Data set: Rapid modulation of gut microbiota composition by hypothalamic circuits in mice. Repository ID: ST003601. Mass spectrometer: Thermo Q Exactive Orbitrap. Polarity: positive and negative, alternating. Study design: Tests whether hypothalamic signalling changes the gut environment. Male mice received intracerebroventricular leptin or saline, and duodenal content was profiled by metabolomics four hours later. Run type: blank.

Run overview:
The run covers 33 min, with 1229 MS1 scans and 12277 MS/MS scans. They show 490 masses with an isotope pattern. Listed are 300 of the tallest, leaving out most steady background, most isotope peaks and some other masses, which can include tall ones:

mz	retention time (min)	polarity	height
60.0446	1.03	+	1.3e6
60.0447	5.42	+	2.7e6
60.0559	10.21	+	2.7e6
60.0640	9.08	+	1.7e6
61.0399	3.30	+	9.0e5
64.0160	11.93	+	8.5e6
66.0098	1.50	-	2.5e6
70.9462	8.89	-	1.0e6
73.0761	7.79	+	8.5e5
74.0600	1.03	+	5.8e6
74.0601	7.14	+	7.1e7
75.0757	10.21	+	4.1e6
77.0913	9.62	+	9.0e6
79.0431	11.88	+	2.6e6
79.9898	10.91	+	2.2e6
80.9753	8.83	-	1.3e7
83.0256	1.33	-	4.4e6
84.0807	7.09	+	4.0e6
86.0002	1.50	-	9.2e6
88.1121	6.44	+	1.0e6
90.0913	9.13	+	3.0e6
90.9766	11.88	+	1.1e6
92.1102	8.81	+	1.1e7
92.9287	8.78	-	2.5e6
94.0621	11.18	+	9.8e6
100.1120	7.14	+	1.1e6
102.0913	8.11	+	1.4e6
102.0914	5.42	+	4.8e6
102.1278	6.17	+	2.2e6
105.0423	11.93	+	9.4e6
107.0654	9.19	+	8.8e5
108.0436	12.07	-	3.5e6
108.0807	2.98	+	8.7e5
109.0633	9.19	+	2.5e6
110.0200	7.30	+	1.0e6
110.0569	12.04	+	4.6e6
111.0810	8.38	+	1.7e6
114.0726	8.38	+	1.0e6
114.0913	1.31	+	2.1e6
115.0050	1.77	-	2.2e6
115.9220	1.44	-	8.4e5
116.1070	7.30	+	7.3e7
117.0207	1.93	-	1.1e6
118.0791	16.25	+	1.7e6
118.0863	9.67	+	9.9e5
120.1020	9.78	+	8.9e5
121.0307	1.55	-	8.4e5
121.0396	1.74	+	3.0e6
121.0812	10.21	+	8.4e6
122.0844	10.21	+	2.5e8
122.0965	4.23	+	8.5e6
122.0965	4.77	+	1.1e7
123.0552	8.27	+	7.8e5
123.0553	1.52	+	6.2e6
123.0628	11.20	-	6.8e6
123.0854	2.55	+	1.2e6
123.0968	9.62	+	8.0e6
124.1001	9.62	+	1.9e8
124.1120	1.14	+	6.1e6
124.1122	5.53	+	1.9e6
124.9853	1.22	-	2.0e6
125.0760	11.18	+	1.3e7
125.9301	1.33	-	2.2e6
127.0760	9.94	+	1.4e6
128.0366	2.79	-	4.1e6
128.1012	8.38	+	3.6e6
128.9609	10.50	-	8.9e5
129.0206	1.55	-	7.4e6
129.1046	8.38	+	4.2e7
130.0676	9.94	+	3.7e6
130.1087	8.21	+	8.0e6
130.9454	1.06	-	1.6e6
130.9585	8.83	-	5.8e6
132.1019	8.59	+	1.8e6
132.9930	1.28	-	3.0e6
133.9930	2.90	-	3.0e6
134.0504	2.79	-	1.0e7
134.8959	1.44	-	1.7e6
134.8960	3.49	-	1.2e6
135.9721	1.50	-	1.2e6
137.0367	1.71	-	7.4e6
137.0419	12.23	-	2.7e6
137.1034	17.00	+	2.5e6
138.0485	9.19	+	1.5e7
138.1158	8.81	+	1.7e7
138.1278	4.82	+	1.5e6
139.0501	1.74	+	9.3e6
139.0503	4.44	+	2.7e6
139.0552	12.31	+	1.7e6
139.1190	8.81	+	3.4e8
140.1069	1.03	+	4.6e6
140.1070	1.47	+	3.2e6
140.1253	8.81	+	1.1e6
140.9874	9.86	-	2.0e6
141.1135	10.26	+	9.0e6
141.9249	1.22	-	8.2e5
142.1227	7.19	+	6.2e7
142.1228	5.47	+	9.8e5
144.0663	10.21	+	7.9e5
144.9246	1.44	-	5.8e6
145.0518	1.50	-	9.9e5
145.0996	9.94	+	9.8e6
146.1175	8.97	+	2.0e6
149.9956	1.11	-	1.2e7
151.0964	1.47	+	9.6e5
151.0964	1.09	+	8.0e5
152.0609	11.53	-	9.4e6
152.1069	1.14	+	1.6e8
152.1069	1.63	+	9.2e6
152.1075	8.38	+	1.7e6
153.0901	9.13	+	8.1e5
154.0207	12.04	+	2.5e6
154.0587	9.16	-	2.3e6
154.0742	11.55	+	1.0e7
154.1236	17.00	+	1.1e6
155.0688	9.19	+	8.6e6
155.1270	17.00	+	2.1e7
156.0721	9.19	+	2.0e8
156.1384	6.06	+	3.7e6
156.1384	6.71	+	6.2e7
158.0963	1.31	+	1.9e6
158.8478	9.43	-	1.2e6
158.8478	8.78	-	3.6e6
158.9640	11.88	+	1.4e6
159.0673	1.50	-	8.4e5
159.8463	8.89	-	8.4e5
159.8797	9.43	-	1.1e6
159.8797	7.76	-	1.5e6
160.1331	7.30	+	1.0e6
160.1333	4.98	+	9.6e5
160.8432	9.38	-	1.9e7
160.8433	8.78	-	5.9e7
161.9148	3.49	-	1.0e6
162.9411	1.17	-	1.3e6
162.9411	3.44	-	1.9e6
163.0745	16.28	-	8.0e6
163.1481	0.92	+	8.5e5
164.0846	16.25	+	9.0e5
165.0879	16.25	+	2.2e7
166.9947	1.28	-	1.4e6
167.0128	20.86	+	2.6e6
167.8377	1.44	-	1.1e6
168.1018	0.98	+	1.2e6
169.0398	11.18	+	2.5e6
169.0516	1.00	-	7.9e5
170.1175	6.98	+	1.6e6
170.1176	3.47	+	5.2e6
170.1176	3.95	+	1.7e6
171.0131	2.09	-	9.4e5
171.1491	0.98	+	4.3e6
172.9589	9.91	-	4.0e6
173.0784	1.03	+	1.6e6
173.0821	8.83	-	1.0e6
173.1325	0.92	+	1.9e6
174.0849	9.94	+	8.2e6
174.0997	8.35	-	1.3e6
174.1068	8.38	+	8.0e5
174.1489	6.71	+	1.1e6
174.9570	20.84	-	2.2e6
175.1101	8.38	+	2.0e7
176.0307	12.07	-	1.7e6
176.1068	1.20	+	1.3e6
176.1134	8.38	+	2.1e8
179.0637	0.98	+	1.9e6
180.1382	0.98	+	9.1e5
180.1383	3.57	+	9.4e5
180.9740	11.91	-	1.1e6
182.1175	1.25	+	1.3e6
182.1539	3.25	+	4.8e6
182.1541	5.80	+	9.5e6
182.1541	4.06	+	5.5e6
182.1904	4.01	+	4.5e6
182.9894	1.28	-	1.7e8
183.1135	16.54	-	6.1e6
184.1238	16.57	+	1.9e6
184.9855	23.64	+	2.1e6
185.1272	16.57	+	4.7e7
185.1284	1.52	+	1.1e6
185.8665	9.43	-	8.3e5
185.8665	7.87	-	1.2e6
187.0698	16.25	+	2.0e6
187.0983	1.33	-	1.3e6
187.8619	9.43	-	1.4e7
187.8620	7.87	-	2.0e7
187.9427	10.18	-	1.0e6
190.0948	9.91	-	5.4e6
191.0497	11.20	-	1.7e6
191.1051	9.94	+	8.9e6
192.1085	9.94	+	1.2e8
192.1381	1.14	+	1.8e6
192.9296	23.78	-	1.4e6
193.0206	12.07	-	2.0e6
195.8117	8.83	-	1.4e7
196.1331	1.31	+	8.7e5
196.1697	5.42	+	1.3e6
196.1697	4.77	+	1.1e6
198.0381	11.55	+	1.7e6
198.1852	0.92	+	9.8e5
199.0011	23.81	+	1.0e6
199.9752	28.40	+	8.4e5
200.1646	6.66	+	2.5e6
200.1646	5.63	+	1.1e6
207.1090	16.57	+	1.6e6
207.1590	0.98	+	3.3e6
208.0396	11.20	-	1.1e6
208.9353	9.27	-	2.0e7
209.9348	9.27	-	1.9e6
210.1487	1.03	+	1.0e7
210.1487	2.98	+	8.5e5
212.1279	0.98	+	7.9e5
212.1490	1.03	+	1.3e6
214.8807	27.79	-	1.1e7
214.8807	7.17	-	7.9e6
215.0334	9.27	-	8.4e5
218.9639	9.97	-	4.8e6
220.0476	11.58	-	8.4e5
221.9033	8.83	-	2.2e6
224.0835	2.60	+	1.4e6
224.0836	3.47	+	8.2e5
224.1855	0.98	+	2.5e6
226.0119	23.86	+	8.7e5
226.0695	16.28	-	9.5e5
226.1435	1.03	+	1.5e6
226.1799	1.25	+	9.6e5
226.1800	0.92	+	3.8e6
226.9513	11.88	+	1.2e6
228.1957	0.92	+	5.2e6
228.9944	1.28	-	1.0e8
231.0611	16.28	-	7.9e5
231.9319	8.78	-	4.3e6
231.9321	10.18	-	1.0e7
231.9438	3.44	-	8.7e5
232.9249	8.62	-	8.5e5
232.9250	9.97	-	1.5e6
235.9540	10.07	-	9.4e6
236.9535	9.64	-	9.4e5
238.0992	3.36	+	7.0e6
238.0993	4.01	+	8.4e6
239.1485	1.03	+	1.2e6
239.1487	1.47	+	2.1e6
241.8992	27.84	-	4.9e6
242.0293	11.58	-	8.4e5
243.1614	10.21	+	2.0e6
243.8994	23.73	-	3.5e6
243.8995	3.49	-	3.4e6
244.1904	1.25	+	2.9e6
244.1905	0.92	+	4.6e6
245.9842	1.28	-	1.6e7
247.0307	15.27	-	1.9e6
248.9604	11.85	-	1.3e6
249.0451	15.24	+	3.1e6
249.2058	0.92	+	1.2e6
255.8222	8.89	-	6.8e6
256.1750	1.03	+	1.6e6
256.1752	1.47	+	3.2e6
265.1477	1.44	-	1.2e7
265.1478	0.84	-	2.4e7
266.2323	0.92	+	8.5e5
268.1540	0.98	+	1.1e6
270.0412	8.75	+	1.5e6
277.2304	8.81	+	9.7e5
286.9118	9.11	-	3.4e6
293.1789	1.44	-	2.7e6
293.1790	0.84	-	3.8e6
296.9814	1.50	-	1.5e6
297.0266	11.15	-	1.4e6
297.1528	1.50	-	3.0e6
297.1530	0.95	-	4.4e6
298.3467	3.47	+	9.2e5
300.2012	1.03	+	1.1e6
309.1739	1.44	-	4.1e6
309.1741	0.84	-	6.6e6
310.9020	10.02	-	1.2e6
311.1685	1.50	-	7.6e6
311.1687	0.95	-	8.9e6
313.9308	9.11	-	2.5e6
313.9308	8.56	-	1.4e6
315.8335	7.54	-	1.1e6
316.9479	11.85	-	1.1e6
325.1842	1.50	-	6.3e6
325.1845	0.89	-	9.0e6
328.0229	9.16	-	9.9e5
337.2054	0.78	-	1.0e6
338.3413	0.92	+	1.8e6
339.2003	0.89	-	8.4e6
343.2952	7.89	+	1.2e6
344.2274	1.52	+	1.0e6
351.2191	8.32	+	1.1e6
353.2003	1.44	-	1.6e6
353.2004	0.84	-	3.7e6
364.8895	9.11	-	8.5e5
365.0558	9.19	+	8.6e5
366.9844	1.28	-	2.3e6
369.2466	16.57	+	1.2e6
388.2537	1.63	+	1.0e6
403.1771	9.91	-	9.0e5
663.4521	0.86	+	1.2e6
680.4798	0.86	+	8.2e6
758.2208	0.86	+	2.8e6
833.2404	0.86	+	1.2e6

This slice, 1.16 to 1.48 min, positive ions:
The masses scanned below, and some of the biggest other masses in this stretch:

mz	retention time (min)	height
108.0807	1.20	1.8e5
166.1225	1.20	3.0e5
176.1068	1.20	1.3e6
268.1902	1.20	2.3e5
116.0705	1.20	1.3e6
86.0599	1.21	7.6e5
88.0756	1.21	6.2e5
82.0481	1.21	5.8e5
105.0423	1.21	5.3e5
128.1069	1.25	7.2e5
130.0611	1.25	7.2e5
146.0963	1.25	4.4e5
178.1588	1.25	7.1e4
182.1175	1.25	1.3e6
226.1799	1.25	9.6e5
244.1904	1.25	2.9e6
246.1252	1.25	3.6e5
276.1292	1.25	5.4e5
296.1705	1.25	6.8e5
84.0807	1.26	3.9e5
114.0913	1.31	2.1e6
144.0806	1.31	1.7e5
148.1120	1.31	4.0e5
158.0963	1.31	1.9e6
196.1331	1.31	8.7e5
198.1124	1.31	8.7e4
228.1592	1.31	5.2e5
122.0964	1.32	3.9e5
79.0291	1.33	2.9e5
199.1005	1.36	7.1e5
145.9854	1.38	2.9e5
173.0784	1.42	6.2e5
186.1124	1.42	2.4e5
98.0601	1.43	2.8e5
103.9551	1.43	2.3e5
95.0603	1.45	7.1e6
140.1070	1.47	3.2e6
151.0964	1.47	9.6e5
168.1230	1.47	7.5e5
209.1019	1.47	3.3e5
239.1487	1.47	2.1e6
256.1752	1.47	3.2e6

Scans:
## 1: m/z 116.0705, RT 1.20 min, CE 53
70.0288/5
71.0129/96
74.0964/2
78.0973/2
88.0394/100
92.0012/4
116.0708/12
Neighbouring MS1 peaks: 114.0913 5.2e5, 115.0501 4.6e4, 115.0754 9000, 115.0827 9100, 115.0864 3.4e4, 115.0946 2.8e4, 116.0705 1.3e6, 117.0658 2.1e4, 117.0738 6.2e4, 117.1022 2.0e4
Likely formula C5H9NO2 ([M+H]+, ion C5H10NO2+).
Peaks: 70.0288: C3H4NO+; 71.0129: C3H3O2+; 88.0394: C3H6NO2+; 116.0708: C5H10NO2+ (precursor)

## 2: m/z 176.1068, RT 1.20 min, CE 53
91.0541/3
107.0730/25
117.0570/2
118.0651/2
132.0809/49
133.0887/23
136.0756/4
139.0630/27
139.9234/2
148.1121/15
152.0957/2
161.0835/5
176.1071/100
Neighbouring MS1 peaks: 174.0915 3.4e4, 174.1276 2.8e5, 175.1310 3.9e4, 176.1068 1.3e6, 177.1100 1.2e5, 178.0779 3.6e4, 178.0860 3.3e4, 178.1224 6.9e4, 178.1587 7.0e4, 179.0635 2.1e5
Composition C11H14NO+; not identified further.
Peaks: 91.0541: C7H7+; 107.0730: C7H9N+•; 118.0651: C8H8N+; 132.0809: C9H10N+; 136.0756: C8H10NO+; 148.1121: C10H14N+; 161.0835: C10H11NO+•; 176.1071: C11H14NO+ (precursor)

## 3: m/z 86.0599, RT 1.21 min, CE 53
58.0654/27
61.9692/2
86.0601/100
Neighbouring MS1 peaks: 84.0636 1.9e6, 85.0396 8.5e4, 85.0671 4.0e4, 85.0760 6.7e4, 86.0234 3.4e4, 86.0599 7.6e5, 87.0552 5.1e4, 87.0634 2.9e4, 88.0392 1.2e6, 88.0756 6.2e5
Composition C4H8NO+; not identified further. This scan alone may not settle the call.
Chance of each structure: 11% 1,3-dimethylaziridin-2-one, CC1C(=O)N1C as [M+H]+; 6% 3-ethylaziridin-2-one, CCC1NC1=O as [M+H]+; 5% 1,1-dimethylaziridin-1-ium-2-one, C[N+]1(C)CC1=O as [M]+; 78% none of these
Peaks: 58.0654: C3H8N+; 86.0601: C4H8NO+ (precursor)

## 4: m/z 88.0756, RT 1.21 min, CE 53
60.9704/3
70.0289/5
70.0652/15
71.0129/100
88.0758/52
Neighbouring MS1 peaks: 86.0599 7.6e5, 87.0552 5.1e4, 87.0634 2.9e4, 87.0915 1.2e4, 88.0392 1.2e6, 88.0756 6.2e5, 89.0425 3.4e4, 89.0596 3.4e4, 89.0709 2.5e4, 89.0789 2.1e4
Best ion formula, uncertain: C4H10NO+. This scan alone may not settle the call. Some main peaks are unassigned, so the spectrum may be mixed. The spectrum may be mixed.

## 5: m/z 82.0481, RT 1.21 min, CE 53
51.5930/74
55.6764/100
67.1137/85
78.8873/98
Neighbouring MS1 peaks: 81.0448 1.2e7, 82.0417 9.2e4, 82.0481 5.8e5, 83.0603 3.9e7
Composition C4H5N2+; not identified further. What was isolated is the M+1 isotope of that ion.

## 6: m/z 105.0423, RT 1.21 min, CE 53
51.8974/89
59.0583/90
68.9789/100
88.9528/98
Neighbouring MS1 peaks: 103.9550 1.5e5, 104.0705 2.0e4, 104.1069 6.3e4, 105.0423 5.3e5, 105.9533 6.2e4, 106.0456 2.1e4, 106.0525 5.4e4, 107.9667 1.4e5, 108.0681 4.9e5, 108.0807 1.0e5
Composition C4H6N2Na+; not identified further. This ion alone may not settle the call. Some main peaks are unassigned, so the spectrum may be mixed.

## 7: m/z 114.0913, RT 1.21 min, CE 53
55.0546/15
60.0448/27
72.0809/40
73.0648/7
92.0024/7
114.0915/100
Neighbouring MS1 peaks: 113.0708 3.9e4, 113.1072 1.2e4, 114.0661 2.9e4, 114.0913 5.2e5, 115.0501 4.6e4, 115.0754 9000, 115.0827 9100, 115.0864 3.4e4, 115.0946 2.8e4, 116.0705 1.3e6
Likely formula C6H11NO ([M+H]+, ion C6H12NO+).
Peaks: 55.0546: C4H7+; 60.0448: C2H6NO+; 72.0809: C4H10N+; 73.0648: C4H9O+; 114.0915: C6H12NO+ (precursor)

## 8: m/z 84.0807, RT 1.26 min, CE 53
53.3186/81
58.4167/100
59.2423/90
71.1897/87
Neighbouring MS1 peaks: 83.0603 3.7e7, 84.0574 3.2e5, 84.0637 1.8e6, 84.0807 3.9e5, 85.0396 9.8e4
Composition C5H10N+; not identified further. This scan alone may not settle the call. Some main peaks are unassigned, so the spectrum may be mixed. The spectrum may be mixed.

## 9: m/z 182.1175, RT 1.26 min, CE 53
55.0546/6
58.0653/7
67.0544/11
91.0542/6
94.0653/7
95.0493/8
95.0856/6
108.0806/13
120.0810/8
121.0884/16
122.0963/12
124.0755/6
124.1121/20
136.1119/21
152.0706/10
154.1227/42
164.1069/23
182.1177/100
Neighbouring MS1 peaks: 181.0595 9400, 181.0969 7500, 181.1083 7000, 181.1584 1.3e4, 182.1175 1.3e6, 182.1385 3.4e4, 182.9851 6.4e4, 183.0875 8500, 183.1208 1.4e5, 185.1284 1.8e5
Composition C10H16NO2+; not identified further.
Peaks: 55.0546: C4H7+; 58.0653: C3H8N+; 67.0544: C5H7+; 91.0542: C7H7+; 94.0653: C6H8N+; 95.0493: C6H7O+; 95.0856: C7H11+; 108.0806: C7H10N+; 120.0810: C8H10N+; 121.0884: C8H11N+•; 122.0963: C8H12N+; 124.0755: C7H10NO+; 124.1121: C8H14N+; 136.1119: C9H14N+; 152.0706: C8H10NO2+; 154.1227: C9H16NO+; 164.1069: C10H14NO+; 182.1177: C10H16NO2+ (precursor)

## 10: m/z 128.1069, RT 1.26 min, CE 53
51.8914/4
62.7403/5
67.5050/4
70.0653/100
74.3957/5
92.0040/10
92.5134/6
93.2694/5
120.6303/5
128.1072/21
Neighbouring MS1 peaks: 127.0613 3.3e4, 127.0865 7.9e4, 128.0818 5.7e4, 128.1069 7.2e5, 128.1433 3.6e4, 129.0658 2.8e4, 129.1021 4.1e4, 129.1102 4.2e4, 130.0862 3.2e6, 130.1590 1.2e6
Composition C7H14NO+; not identified further.
Peaks: 70.0653: C4H8N+; 128.1072: C7H14NO+ (precursor)

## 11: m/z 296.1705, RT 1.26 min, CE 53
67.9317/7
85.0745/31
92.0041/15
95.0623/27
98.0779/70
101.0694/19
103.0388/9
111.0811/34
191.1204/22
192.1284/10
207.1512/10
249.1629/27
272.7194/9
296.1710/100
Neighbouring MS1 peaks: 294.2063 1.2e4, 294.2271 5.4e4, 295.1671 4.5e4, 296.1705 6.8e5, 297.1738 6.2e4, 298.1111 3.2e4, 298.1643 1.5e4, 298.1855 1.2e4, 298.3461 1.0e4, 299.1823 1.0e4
Unassigned.

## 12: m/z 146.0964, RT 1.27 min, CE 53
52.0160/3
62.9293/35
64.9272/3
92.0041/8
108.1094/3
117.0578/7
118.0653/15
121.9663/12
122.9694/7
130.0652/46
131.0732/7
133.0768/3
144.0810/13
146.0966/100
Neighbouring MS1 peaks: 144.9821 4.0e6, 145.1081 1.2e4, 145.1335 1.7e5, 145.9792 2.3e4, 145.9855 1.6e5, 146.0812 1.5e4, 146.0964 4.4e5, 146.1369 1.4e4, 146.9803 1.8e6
Best ion formula, uncertain: C10H12N+. This scan alone may not settle the call.

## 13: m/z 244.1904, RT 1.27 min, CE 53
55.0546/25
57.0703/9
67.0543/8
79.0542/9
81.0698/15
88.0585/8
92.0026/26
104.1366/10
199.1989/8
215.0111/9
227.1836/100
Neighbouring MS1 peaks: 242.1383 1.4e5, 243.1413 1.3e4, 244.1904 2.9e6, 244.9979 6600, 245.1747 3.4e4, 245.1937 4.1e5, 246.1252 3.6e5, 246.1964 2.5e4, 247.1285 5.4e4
Composition C13H26NO3+; not identified further. This scan alone may not settle the call. Some main peaks are unassigned, so the spectrum may be mixed.

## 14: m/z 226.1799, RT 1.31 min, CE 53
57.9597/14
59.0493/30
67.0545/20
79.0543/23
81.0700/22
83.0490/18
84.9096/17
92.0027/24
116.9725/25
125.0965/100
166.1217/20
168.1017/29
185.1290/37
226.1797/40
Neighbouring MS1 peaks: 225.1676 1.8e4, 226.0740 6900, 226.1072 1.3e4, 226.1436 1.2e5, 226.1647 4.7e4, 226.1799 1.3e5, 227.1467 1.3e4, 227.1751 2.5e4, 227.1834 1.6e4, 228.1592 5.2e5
Best ion formula, uncertain: C13H24NO2+. The spectrum may be mixed.
Peaks: 59.0493: C3H7O+; 67.0545: C5H7+; 79.0543: C6H7+; 81.0700: C6H9+; 83.0490: C5H7O+; 125.0965: C8H13O+; 168.1017: C9H14NO2+; 226.1797: C13H24NO2+ (precursor)

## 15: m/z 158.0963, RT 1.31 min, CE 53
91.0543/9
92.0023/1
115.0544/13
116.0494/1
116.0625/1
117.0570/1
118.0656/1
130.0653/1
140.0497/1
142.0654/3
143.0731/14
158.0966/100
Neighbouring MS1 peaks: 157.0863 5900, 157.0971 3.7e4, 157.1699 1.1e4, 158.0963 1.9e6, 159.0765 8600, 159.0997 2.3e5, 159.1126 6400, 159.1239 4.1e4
Likely formula C11H11N ([M+H]+, ion C11H12N+).
Peaks: 91.0543: C7H7+; 115.0544: C9H7+; 116.0494: C8H6N+; 116.0625: C9H8+•; 118.0656: C8H8N+; 130.0653: C9H8N+; 142.0654: C10H8N+; 143.0731: C10H9N+•; 158.0966: C11H12N+ (precursor)

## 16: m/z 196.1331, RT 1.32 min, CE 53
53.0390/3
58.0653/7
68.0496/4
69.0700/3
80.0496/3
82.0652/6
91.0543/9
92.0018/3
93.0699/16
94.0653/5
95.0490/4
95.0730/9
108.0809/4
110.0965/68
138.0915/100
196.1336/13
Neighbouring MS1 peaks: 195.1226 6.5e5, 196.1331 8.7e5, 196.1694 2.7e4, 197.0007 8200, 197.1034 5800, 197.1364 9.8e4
Composition C11H18NO2+; not identified further.
Peaks: 58.0653: C3H8N+; 68.0496: C4H6N+; 82.0652: C5H8N+; 91.0543: C7H7+; 93.0699: C7H9+; 94.0653: C6H8N+; 95.0490: C6H7O+; 108.0809: C7H10N+; 110.0965: C7H12N+; 138.0915: C8H12NO+; 196.1336: C11H18NO2+ (precursor)

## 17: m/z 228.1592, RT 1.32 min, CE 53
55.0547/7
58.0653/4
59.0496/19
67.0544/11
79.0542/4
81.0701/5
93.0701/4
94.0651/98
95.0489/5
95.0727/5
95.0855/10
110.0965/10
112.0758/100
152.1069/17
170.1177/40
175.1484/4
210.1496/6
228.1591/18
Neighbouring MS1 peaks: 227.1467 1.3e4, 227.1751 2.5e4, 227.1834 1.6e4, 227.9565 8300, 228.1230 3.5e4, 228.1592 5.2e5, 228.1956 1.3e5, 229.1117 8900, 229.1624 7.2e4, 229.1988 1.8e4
Likely formula C12H21NO3 ([M+H]+, ion C12H22NO3+).
Peaks: 55.0547: C4H7+; 59.0496: C3H7O+; 67.0544: C5H7+; 81.0701: C6H9+; 94.0651: C6H8N+; 95.0489: C6H7O+; 95.0855: C7H11+; 110.0965: C7H12N+; 112.0758: C6H10NO+; 152.1069: C9H14NO+; 170.1177: C9H16NO2+; 210.1496: C12H20NO2+; 228.1591: C12H22NO3+ (precursor)

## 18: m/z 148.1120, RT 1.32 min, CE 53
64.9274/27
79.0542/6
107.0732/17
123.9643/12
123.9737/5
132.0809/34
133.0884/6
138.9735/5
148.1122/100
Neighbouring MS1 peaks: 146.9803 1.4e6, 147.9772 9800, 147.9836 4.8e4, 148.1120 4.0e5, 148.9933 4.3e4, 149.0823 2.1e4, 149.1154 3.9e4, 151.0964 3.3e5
Composition C10H14N+; not identified further.
Chance of each structure for C10H13N [M+H]+: 10% N-methyl-1,2,3,4-tetrahydroquinoline, CN1CCCc2ccccc21; 8% 4-methyl-5,6,7,8-tetrahydroquinoline, Cc1ccnc2c1CCCC2; 7% Actinidine, Cc1cncc2c1CCC2C; 3% 4-ethenyl-N,N-dimethylaniline, C=Cc1ccc(N(C)C)cc1; 72% none of these
Peaks: 79.0542: C6H7+; 107.0732: C7H9N+•; 132.0809: C9H10N+; 148.1122: C10H14N+ (precursor)

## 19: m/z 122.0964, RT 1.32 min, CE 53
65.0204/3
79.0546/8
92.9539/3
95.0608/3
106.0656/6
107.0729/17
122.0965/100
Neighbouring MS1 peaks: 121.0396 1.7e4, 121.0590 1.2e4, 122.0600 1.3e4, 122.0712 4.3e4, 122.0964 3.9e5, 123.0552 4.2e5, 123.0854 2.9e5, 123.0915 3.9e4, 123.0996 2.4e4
Likely formula C8H11N ([M+H]+, ion C8H12N+). Class: Pyridines and derivatives.
Chance of each structure for C8H11N [M+H]+: 17% 2,4,6-Trimethylpyridine, Cc1cc(C)nc(C)c1; 3% 2,3,6-trimethylpyridine, Cc1ccc(C)c(C)n1; 80% none of these
Peaks: 79.0546: C6H7+; 106.0656: C7H8N+; 107.0729: C7H9N+•; 122.0965: C8H12N+ (precursor)

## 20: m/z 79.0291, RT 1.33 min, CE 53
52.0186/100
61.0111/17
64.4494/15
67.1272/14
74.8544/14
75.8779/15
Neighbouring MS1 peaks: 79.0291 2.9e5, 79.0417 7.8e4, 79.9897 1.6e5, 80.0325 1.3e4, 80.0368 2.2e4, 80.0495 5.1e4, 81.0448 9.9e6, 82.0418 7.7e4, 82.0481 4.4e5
Likely formula C4H2N2 ([M+H]+, ion C4H3N2+).
Chance of each structure for C4H2N2 [M+H]+: 9% fumaronitrile, N#CC=CC#N; 3% 2,6-diazabicyclo[2.2.0]hexa-1(6),2,4-triene, c1nc2ncc1-2; 88% none of these
Peaks: 52.0186: C3H2N+

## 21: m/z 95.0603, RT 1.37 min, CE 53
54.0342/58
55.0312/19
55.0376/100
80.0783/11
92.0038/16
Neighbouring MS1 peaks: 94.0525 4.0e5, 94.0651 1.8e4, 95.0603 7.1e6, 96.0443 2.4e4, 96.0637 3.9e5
Composition C5H7N2+; not identified further. Some main peaks are unassigned, so the spectrum may be mixed.

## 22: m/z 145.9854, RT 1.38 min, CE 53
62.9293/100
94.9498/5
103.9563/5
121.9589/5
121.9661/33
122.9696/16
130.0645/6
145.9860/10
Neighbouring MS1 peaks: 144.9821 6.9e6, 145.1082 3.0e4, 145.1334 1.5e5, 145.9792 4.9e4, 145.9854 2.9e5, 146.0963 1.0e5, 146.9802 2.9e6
Likely inorganic or metal-containing ion.

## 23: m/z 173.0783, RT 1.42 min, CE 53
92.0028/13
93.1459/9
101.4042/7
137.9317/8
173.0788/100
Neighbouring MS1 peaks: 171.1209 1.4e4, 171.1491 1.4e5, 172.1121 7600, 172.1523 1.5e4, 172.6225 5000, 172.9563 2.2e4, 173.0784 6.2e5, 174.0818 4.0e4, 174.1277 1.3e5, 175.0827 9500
Composition C6H14NaO4+; not identified further. This ion alone may not settle the call.

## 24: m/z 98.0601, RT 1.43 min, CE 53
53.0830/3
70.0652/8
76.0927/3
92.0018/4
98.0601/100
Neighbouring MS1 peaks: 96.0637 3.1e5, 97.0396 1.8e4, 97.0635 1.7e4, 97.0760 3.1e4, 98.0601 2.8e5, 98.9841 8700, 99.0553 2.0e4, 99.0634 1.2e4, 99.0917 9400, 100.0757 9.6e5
Best ion formula, uncertain: C5H8NO+. This scan alone may not settle the call.

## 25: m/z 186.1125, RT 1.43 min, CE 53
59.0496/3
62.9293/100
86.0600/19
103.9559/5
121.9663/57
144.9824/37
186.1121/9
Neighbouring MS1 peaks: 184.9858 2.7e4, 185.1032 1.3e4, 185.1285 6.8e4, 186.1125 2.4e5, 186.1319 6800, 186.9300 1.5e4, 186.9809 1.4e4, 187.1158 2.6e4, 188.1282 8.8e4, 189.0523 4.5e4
Best ion formula, uncertain: C9H16NO3+. This ion alone may not settle the call. Some main peaks are unassigned, so the spectrum may be mixed.

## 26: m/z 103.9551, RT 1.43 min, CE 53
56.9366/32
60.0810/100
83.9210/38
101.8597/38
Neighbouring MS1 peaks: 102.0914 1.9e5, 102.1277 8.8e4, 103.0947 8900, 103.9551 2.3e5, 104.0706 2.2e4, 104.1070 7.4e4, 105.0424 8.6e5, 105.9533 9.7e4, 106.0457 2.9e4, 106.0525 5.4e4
Likely inorganic or metal-containing ion.

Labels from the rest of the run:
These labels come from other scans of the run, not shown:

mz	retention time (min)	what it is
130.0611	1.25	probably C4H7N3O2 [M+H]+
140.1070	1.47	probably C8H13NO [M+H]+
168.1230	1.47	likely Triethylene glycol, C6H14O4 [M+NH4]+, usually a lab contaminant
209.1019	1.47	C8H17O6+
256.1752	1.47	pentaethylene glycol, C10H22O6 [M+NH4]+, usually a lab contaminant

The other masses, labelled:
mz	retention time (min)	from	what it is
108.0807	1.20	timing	probably an in-source fragment of the molecule that gives 182.1175 (C10H16NO2+), in a PEG-type series, so probably a contaminant
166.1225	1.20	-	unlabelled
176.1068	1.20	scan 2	C11H14NO+
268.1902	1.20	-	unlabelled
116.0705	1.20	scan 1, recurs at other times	probably C5H9NO2 [M+H]+ (perhaps background, or a peak's tail)
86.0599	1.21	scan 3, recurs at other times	probably C4H8NO+ (perhaps background, or a peak's tail)
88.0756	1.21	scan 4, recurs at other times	tentatively C4H10NO+ (the spectrum may be mixed) (perhaps background, or a peak's tail)
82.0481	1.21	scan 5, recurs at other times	perhaps an isotope peak of C4H5N2+ (perhaps background, or a peak's tail)
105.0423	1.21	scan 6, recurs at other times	probably C4H6N2Na+ (the spectrum may be mixed) (perhaps background, or a peak's tail)
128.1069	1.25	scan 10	C7H14NO+
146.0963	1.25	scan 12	tentatively C10H12N+
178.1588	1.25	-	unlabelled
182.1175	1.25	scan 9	C10H16NO2+, in a PEG-type series, so probably a contaminant
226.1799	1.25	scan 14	tentatively C13H24NO2+ (the spectrum may be mixed)
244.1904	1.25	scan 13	probably C13H26NO3+ (the spectrum may be mixed)
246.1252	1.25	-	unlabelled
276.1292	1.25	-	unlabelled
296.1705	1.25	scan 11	unlabelled
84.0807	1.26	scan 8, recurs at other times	probably C5H10N+ (the spectrum may be mixed) (perhaps background, or a peak's tail)
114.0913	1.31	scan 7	probably C6H11NO [M+H]+
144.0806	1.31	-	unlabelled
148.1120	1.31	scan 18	C10H14N+
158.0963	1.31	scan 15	probably C11H11N [M+H]+
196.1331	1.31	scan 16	C11H18NO2+, in a PEG-type series, so probably a contaminant
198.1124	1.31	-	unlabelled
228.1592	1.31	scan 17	probably C12H21NO3 [M+H]+
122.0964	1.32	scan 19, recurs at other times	probably C8H11N [M+H]+ (perhaps background, or a peak's tail)
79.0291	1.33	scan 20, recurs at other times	probably C4H2N2 [M+H]+ (perhaps background, or a peak's tail)
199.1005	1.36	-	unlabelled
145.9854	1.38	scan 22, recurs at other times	probably an inorganic or metal-containing ion (perhaps background, or a peak's tail)
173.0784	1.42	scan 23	probably C6H14NaO4+
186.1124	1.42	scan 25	tentatively C9H16NO3+ (the spectrum may be mixed)
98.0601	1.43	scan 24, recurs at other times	tentatively C5H8NO+ (perhaps background, or a peak's tail)
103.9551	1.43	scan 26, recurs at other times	probably an inorganic or metal-containing ion (perhaps background, or a peak's tail)
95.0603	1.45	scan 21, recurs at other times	probably C5H7N2+ (the spectrum may be mixed) (perhaps background, or a peak's tail)
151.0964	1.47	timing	probably [M+H]+ of the molecule that gives 168.1230 (likely Triethylene glycol), usually a lab contaminant
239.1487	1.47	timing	probably [M+H]+ of the molecule that gives 256.1752 (pentaethylene glycol), usually a lab contaminant

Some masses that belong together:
- At 1.47 min, 2 masses probably come from one molecule, pentaethylene glycol (C10H22O6), usually a lab contaminant: 256.1752 [M+NH4]+ and 239.1487 [M+H]+.
- At 1.47 min, 2 masses probably come from one molecule, likely Triethylene glycol (C6H14O4), usually a lab contaminant: 168.1230 [M+NH4]+ and 151.0964 [M+H]+.